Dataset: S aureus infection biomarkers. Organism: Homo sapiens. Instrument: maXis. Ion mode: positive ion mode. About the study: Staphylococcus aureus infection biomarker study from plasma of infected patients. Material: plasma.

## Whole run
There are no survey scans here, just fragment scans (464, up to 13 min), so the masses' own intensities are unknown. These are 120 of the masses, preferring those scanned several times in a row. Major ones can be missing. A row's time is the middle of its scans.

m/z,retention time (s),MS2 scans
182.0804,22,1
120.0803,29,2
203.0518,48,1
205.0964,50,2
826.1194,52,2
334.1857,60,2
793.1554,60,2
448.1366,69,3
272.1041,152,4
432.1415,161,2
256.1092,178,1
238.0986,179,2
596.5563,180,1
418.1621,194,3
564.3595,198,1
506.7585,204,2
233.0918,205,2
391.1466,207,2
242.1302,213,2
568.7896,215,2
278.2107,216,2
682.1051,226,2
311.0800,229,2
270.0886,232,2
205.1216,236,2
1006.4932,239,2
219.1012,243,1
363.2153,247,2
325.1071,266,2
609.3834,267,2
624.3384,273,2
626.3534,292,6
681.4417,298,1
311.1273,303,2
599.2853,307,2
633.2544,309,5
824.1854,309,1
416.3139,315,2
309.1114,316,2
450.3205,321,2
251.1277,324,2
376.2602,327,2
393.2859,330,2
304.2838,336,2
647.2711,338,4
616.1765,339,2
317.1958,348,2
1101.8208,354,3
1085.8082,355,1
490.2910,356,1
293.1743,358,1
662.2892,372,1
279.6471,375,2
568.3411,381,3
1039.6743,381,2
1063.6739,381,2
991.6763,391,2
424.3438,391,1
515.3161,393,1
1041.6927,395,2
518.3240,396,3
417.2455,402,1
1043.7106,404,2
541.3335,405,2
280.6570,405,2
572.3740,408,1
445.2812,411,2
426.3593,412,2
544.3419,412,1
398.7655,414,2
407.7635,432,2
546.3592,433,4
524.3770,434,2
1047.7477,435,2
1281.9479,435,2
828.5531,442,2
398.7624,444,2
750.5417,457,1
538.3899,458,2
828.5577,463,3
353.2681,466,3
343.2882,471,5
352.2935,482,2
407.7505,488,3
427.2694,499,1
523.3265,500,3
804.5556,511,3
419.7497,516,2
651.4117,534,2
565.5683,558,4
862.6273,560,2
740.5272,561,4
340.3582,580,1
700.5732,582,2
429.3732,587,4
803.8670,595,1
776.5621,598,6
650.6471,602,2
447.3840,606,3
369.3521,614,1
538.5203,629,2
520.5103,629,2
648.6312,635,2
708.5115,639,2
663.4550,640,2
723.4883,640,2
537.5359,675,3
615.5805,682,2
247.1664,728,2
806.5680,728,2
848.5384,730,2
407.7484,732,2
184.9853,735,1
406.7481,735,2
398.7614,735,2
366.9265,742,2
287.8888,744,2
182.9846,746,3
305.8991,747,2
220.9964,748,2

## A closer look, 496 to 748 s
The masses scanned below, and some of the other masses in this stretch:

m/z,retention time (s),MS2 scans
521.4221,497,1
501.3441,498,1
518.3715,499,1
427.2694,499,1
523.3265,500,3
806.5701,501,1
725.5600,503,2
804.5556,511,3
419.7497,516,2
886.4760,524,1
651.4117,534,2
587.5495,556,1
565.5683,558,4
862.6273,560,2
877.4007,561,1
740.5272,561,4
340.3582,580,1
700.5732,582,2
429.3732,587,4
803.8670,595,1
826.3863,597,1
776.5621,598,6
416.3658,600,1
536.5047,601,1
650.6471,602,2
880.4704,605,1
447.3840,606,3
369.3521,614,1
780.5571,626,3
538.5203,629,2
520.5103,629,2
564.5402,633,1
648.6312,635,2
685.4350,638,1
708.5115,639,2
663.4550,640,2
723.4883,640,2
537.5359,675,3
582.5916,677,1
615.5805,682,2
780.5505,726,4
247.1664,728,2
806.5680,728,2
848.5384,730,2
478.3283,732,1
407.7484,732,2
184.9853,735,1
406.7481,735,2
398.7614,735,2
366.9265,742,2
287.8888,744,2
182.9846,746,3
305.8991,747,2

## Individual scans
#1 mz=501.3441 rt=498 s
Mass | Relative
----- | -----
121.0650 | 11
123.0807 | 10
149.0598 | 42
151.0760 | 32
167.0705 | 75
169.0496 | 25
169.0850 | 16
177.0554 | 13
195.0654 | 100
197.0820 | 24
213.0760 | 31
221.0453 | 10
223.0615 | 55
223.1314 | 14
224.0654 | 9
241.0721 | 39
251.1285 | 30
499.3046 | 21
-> The ion is C27H49O8+. This ion alone may not settle the call.
Annotated peaks: 121.0650 C8H9O+ | 123.0807 C8H11O+ | 149.0598 C9H9O2+ | 151.0760 C9H11O2+ | 167.0705 C9H11O3+ | 169.0496 C8H9O4+ | 169.0850 C9H13O3+ | 177.0554 C10H9O3+ | 195.0654 C10H11O4+ | 197.0820 C10H13O4+ | 213.0760 C10H13O5+ | 221.0453 C11H9O5+ | 223.0615 C11H11O5+ | 223.1314 C13H19O3+ | 241.0721 C11H13O6+ | 251.1285 C14H19O4+

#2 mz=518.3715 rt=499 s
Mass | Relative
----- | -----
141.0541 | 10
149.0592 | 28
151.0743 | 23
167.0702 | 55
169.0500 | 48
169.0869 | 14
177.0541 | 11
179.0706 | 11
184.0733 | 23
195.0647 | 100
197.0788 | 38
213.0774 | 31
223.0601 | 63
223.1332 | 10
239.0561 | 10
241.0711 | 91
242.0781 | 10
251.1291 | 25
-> Likely formula C27H48O8 ([M+NH4]+, ion C27H52NO8+).
Annotated peaks: 141.0541 C7H9O3+ | 149.0592 C9H9O2+ | 151.0743 C9H11O2+ | 167.0702 C9H11O3+ | 169.0500 C8H9O4+ | 169.0869 C9H13O3+ | 177.0541 C10H9O3+ | 179.0706 C10H11O3+ | 195.0647 C10H11O4+ | 197.0788 C10H13O4+ | 213.0774 C10H13O5+ | 223.0601 C11H11O5+ | 223.1332 C13H19O3+ | 239.0561 C11H11O6+ | 241.0711 C11H13O6+ | 251.1291 C14H19O4+

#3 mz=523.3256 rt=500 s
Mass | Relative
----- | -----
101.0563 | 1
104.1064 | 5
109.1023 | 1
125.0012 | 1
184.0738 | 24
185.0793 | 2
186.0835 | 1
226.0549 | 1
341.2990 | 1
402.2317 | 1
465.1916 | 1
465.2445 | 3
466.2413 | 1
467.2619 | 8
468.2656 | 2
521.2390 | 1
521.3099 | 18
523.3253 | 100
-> Appears at about the same time as scan 2, and together they fit one molecule, C27H48O8, as [M+NH4]+ there and [M+Na]+ here. Without that clue: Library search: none. No confident formula. Precursor loses C4H8 to 467.2619. Fragments with one fitting formula: 104.1064 C5H14NO+. Commonly read as 104.1064 (choline), though other structures fit.

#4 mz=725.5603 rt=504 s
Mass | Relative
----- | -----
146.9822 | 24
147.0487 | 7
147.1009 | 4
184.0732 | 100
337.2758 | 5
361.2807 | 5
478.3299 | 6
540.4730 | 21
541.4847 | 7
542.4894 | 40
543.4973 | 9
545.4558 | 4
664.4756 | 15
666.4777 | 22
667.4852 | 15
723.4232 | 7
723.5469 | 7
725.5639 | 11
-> Probably SM 36:4;O2, C41H77N2O6P, as [M+H]+.
Annotated peaks: 146.9822 C4H4O4P+ | 147.1009 C7H15O3+ | 184.0732 C5H15NO4P+ | 478.3299 C24H49NO6P+ | 540.4730 C36H62NO2+ | 666.4777 C38H69NO6P+ (loss of C3H9N) | 667.4852 C37H68N2O6P+ (loss of C4H10) | 725.5639 C41H78N2O6P+ precursor

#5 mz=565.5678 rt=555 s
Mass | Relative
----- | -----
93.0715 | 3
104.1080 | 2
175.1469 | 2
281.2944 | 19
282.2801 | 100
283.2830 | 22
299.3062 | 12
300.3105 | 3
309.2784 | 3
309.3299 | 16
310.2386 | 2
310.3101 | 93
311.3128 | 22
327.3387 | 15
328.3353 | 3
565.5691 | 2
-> [M+H]+ of C36H72N2O2; probably N-[2-(hexadecanoylamino)ethyl]octadecanamide, CCCCCCCCCCCCCCCCCC(=O)NCCNC(=O)CCCCCCCCCCCCCCC or a near isomer.
Annotated peaks: 281.2944 C18H37N2+ | 282.2801 C18H36NO+ | 299.3062 C18H39N2O+ | 310.3101 C20H40NO+ | 327.3387 C20H43N2O+ | 565.5691 C36H73N2O2+ precursor

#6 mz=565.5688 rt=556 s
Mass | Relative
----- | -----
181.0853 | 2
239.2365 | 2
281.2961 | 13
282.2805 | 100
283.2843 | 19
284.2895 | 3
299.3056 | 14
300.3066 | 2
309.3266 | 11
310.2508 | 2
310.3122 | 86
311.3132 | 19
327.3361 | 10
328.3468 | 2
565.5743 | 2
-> [M+H]+ of C36H72N2O2; probably N-[2-(hexadecanoylamino)ethyl]octadecanamide, CCCCCCCCCCCCCCCCCC(=O)NCCNC(=O)CCCCCCCCCCCCCCC or a near isomer. Class: Fatty Acyls.
Annotated peaks: 281.2961 C18H37N2+ | 282.2805 C18H36NO+ | 299.3056 C18H39N2O+ | 309.3266 C20H41N2+ | 310.3122 C20H40NO+ | 327.3361 C20H43N2O+

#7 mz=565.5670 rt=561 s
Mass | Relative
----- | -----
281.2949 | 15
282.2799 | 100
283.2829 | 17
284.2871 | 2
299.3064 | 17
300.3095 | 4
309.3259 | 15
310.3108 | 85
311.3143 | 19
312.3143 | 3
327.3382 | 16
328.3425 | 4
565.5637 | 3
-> [M+H]+ of C36H72N2O2; probably N-[2-(hexadecanoylamino)ethyl]octadecanamide, CCCCCCCCCCCCCCCCCC(=O)NCCNC(=O)CCCCCCCCCCCCCCC or a near isomer. Class: Fatty Acyls.
Annotated peaks: 281.2949 C18H37N2+ | 282.2799 C18H36NO+ | 299.3064 C18H39N2O+ | 309.3259 C20H41N2+ | 310.3108 C20H40NO+ | 327.3382 C20H43N2O+ | 565.5637 C36H73N2O2+ precursor

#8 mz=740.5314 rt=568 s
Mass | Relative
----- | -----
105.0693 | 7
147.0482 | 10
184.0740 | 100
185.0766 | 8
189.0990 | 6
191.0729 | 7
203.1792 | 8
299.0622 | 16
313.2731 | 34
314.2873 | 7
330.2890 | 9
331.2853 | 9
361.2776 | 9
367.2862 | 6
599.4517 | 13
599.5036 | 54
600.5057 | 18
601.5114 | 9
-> Ion formula probably C41H75NO8P+. This scan alone may not settle the call.
Annotated peaks: 105.0693 C8H9+ | 203.1792 C15H23+ | 313.2731 C19H37O3+ | 314.2873 C22H36N+ | 331.2853 C19H39O4+ | 599.5036 C39H67O4+

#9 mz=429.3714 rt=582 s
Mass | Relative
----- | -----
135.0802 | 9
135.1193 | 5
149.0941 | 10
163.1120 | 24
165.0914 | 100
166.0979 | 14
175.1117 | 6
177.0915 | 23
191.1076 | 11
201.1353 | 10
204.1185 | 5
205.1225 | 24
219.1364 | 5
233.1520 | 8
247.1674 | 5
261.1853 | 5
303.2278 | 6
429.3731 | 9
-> The ion is C29H49O2+. This scan alone may not settle the call.
Annotated peaks: 135.0802 C9H11O+ | 149.0941 C10H13O+ | 163.1120 C11H15O+ | 165.0914 C10H13O2+ | 175.1117 C12H15O+ | 177.0915 C11H13O2+ | 191.1076 C12H15O2+ | 205.1225 C13H17O2+ | 219.1364 C14H19O2+ | 233.1520 C15H21O2+ | 247.1674 C16H23O2+ | 261.1853 C17H25O2+ | 303.2278 C20H31O2+ | 429.3731 C29H49O2+ precursor

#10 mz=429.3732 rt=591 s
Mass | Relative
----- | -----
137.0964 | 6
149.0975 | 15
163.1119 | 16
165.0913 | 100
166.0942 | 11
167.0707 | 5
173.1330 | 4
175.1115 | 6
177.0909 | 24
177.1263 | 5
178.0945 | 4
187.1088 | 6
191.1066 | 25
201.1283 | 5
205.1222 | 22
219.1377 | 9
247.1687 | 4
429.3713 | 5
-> Likely formula C29H48O2 ([M+H]+, ion C29H49O2+). Class: Prenol lipids.
Annotated peaks: 137.0964 C9H13O+ | 149.0975 C10H13O+ | 163.1119 C11H15O+ | 165.0913 C10H13O2+ | 175.1115 C12H15O+ | 177.0909 C11H13O2+ | 177.1263 C12H17O+ | 191.1066 C12H15O2+ | 201.1283 C14H17O+ | 205.1222 C13H17O2+ | 219.1377 C14H19O2+ | 247.1687 C16H23O2+ | 429.3713 C29H49O2+ precursor

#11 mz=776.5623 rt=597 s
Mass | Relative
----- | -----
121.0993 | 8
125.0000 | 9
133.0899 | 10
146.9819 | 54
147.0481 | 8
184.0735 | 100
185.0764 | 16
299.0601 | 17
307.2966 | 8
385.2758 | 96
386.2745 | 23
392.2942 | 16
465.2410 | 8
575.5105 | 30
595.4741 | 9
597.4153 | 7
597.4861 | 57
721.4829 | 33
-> The ion is C45H79NO7P+. Class: Glycerophospholipids.
Annotated peaks: 121.0993 C9H13+ | 125.0000 C2H6O4P+ | 307.2966 C21H39O+ | 465.2410 C25H38O6P+

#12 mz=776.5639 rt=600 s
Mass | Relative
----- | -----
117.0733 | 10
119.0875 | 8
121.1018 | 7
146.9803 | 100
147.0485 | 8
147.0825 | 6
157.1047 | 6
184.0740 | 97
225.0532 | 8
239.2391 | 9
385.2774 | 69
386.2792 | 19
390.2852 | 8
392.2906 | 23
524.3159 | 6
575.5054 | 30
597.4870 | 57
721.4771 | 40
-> The ion is C45H79NO7P+. Class: Glycerophospholipids.
Annotated peaks: 121.1018 C9H13+ | 239.2391 C16H31O+ | 524.3159 C28H47NO6P+ | 575.5054 C37H67O4+

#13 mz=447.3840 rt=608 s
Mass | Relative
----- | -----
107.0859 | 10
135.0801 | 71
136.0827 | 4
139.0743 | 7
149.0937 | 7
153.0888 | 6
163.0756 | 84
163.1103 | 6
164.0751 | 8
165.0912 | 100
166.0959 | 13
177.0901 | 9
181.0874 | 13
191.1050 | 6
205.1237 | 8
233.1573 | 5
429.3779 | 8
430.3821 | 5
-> Likely formula C29H50O3 ([M+H]+, ion C29H51O3+). Class: Prenol lipids.
Ranked candidates for C29H50O3 [M+H]+: Tocopherylquinone, CC1=C(C)C(=O)C(CCC(C)(O)CCCC(C)CCCC(C)CCCC(C)C)=C(C)C1=O: 0.50 | CC1=C(C)C(=O)C2(CCC(C)CCCC(C)CCCC(C)CCCC(C)C)OC2(C)C1=O: 0.06 | CC1=C(C)C2=C(CCC(C)(CCCC(C)CCCC(C)CCCC(C)C)O2)C(C)(O)C1=O: 0.06 | Cc1c(O)c(C)c2c(c1CO)OC(C)(CCCC(C)CCCC(C)CCCC(C)C)CC2: 0.05 | CC1=C(C)C(C)(O)C(=O)C2=C1OC(C)(CCCC(C)CCCC(C)CCCC(C)C)CC2: 0.04 | none of these: 0.29
Annotated peaks: 107.0859 C8H11+ | 135.0801 C9H11O+ | 139.0743 C8H11O2+ | 163.0756 C10H11O2+ | 163.1103 C11H15O+ | 165.0912 C10H13O2+ | 177.0901 C11H13O2+ | 181.0874 C10H13O3+ | 191.1050 C12H15O2+ | 205.1237 C13H17O2+

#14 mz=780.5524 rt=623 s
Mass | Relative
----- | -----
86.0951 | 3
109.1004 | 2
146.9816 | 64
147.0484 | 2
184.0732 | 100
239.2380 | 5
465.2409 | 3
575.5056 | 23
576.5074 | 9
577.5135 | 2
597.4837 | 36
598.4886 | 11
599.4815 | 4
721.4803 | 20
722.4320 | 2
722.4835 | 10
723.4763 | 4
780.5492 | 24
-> Ion formula probably C42H80NNaO8P+. Class: Glycerophospholipids.
Annotated peaks: 146.9816 C2H5NaO4P+ | 239.2380 C16H31O+ | 721.4803 C39H71NaO8P+ (loss of C3H9N) | 780.5492 C42H80NNaO8P+ precursor

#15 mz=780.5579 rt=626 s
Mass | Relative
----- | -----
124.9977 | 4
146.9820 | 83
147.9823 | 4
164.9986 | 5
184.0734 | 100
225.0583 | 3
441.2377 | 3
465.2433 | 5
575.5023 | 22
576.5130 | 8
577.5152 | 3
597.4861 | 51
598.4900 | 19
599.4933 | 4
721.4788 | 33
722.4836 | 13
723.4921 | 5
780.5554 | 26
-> Tentatively the lipid PC 36:5 (C44H78NO8P, [M+H]+).
Annotated peaks: 124.9977 C2H6O4P+ | 575.5023 C37H67O4+ | 721.4788 C41H70O8P+ (loss of C3H9N) | 723.4921 C41H72O8P+ (loss of C3H7N) | 780.5554 C44H79NO8P+ precursor

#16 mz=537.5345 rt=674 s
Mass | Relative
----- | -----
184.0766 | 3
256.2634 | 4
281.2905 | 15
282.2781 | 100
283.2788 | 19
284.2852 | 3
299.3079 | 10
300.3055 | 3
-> [M+H]+ of C34H68N2O2; a weak lead is N-[2-(hexadecanoylamino)ethyl]hexadecanamide, CCCCCCCCCCCCCCCC(=O)NCCNC(=O)CCCCCCCCCCCCCCC or something close to it. Class: Fatty Acyls.
Annotated peaks: 282.2781 C18H36NO+ | 299.3079 C18H39N2O+

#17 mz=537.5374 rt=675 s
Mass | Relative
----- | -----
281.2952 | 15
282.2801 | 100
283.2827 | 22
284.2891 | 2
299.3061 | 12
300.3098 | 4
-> [M+H]+ of C34H68N2O2; a weak lead is N-[2-(hexadecanoylamino)ethyl]hexadecanamide, CCCCCCCCCCCCCCCC(=O)NCCNC(=O)CCCCCCCCCCCCCCC or something close to it. Class: Fatty Acyls.
Annotated peaks: 281.2952 C18H37N2+ | 282.2801 C18H36NO+ | 299.3061 C18H39N2O+

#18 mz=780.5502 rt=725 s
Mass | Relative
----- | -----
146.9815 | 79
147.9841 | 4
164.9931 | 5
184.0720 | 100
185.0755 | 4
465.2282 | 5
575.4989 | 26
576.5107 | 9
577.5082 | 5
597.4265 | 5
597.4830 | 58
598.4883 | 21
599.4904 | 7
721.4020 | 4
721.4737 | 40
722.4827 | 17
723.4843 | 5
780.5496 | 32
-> Ion formula probably C42H80NNaO8P+.
Annotated peaks: 146.9815 C2H5NaO4P+ | 721.4737 C39H71NaO8P+ (loss of C3H9N) | 780.5496 C42H80NNaO8P+ precursor

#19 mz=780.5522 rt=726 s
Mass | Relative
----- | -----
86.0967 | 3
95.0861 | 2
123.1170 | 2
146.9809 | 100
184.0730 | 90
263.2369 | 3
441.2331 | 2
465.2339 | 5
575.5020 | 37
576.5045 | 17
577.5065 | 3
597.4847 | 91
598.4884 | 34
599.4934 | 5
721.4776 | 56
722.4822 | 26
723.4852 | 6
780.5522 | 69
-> Ion formula probably C42H80NNaO8P+. Class: Glycerophospholipids.
Annotated peaks: 146.9809 C2H5NaO4P+ | 465.2339 C23H39NaO6P+ | 721.4776 C39H71NaO8P+ (loss of C3H9N) | 780.5522 C42H80NNaO8P+ precursor

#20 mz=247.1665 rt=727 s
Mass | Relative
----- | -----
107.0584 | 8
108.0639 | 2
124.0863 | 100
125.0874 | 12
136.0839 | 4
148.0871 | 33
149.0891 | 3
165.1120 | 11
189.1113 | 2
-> Ion formula probably C12H19N6+.
Annotated peaks: 107.0584 C6H7N2+ | 124.0863 C6H10N3+ | 148.0871 C8H10N3+ (loss of C4H9N3) | 165.1120 C8H13N4+ (loss of C4H6N2)

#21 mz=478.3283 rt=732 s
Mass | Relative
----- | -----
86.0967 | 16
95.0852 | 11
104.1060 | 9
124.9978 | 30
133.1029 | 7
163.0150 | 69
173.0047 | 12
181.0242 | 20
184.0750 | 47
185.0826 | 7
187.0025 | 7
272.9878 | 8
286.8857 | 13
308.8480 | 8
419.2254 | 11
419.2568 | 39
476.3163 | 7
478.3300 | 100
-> The ion is C24H49NO6P+. Class: Glycerophospholipids.
Annotated peaks: 86.0967 C5H12N+ | 95.0852 C7H11+ | 104.1060 C5H14NO+ | 124.9978 C2H6O4P+ | 163.0150 C5H8O4P+ | 181.0242 C5H10O5P+ | 419.2568 C21H40O6P+ (loss of C3H9N) | 478.3300 C24H49NO6P+ precursor

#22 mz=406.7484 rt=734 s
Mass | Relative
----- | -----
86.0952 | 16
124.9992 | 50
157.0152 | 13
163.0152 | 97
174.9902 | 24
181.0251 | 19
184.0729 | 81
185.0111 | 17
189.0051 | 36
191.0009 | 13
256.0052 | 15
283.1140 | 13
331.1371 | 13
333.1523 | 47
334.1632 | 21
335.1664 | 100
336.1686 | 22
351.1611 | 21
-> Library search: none. No confident formula. Fragments with one fitting formula: 86.0952 C5H12N+.

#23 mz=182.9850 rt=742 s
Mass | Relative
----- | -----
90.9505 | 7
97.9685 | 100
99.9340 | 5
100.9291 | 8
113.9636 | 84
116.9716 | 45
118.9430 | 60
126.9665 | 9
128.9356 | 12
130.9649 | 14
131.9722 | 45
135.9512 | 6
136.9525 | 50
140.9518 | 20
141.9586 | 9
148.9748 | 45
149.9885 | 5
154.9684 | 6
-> Likely inorganic or metal-containing ion.

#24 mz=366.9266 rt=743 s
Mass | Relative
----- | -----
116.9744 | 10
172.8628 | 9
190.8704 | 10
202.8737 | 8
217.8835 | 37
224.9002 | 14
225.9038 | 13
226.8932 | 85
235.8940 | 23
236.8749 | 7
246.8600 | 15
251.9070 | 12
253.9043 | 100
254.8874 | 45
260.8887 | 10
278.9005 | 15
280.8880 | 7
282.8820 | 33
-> Likely inorganic or metal-containing ion.

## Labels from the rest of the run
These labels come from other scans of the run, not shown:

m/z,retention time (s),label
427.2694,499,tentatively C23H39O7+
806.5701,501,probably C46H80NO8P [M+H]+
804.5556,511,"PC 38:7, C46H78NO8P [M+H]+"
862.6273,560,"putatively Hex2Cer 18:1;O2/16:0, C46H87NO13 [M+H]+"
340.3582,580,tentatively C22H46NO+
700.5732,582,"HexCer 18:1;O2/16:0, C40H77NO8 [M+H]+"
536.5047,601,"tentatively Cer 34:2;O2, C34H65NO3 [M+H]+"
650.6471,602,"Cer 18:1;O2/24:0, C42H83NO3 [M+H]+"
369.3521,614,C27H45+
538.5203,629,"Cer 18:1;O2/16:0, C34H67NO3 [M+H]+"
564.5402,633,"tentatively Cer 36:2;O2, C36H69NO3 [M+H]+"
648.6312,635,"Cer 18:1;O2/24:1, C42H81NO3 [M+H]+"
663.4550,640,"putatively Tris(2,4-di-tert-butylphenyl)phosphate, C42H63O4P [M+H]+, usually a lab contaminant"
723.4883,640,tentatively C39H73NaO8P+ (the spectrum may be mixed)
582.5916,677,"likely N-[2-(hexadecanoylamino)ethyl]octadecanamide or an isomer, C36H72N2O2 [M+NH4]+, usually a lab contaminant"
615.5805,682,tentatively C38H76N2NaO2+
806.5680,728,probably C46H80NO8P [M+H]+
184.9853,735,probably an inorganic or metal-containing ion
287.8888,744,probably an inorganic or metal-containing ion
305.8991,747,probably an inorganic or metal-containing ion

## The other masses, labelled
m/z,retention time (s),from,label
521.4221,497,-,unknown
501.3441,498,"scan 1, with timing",probably [M+H]+ of the molecule that gives 518.3715 (C27H48O8)
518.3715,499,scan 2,probably C27H48O8 [M+NH4]+
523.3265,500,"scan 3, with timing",probably [M+Na]+ of the molecule that gives 518.3715 (C27H48O8)
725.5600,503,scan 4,"likely SM 36:4;O2, C41H77N2O6P [M+H]+"
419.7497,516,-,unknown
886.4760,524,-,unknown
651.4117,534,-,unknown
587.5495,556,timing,"probably [M+Na]+ of the molecule that gives 565.5683 (likely N-[2-(hexadecanoylamino)ethyl]octadecanamide or an isomer), usually a lab contaminant"
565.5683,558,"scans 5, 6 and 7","likely N-[2-(hexadecanoylamino)ethyl]octadecanamide or an isomer, C36H72N2O2 [M+H]+, usually a lab contaminant"
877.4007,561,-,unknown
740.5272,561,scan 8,tentatively C41H75NO8P+
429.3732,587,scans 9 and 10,probably C29H48O2 [M+H]+
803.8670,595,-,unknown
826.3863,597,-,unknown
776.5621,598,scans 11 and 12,C45H79NO7P+
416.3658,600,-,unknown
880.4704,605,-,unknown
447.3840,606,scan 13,probably C29H50O3 [M+H]+
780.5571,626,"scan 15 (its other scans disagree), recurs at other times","tentatively PC 36:5, C44H78NO8P [M+H]+ (perhaps background, or a peak's tail)"
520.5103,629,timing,probably [M+H-H2O]+ of the molecule that gives 538.5203 (Cer 18:1;O2/16:0)
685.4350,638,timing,"probably [M+Na]+ of the molecule that gives 663.4550 (putatively Tris(2,4-di-tert-butylphenyl)phosphate), usually a lab contaminant"
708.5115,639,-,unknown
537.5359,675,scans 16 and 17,"tentatively N-[2-(hexadecanoylamino)ethyl]hexadecanamide or an isomer, C34H68N2O2 [M+H]+, usually a lab contaminant"
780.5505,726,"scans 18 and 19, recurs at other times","tentatively C42H80NNaO8P+ (perhaps background, or a peak's tail)"
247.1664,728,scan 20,tentatively C12H19N6+
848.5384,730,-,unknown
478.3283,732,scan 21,C24H49NO6P+
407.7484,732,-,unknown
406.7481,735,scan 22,unknown
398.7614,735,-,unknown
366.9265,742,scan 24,probably an inorganic or metal-containing ion
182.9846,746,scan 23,probably an inorganic or metal-containing ion

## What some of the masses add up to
- At 499 s, 3 masses probably come from one molecule, C27H48O8: 518.3715 [M+NH4]+, 501.3441 [M+H]+ and 523.3265 [M+Na]+.
- At 558 s, 2 masses probably come from one molecule, likely N-[2-(hexadecanoylamino)ethyl]octadecanamide or an isomer (C36H72N2O2), usually a lab contaminant: 565.5683 [M+H]+ and 587.5495 [M+Na]+.
- At 629 s, 2 masses probably come from one molecule, Cer 18:1;O2/16:0 (C34H67NO3): 538.5203 [M+H]+ and 520.5103 [M+H-H2O]+.
- At 640 s, 2 masses probably come from one molecule, putatively Tris(2,4-di-tert-butylphenyl)phosphate (C42H63O4P), usually a lab contaminant: 663.4550 [M+H]+ and 685.4350 [M+Na]+.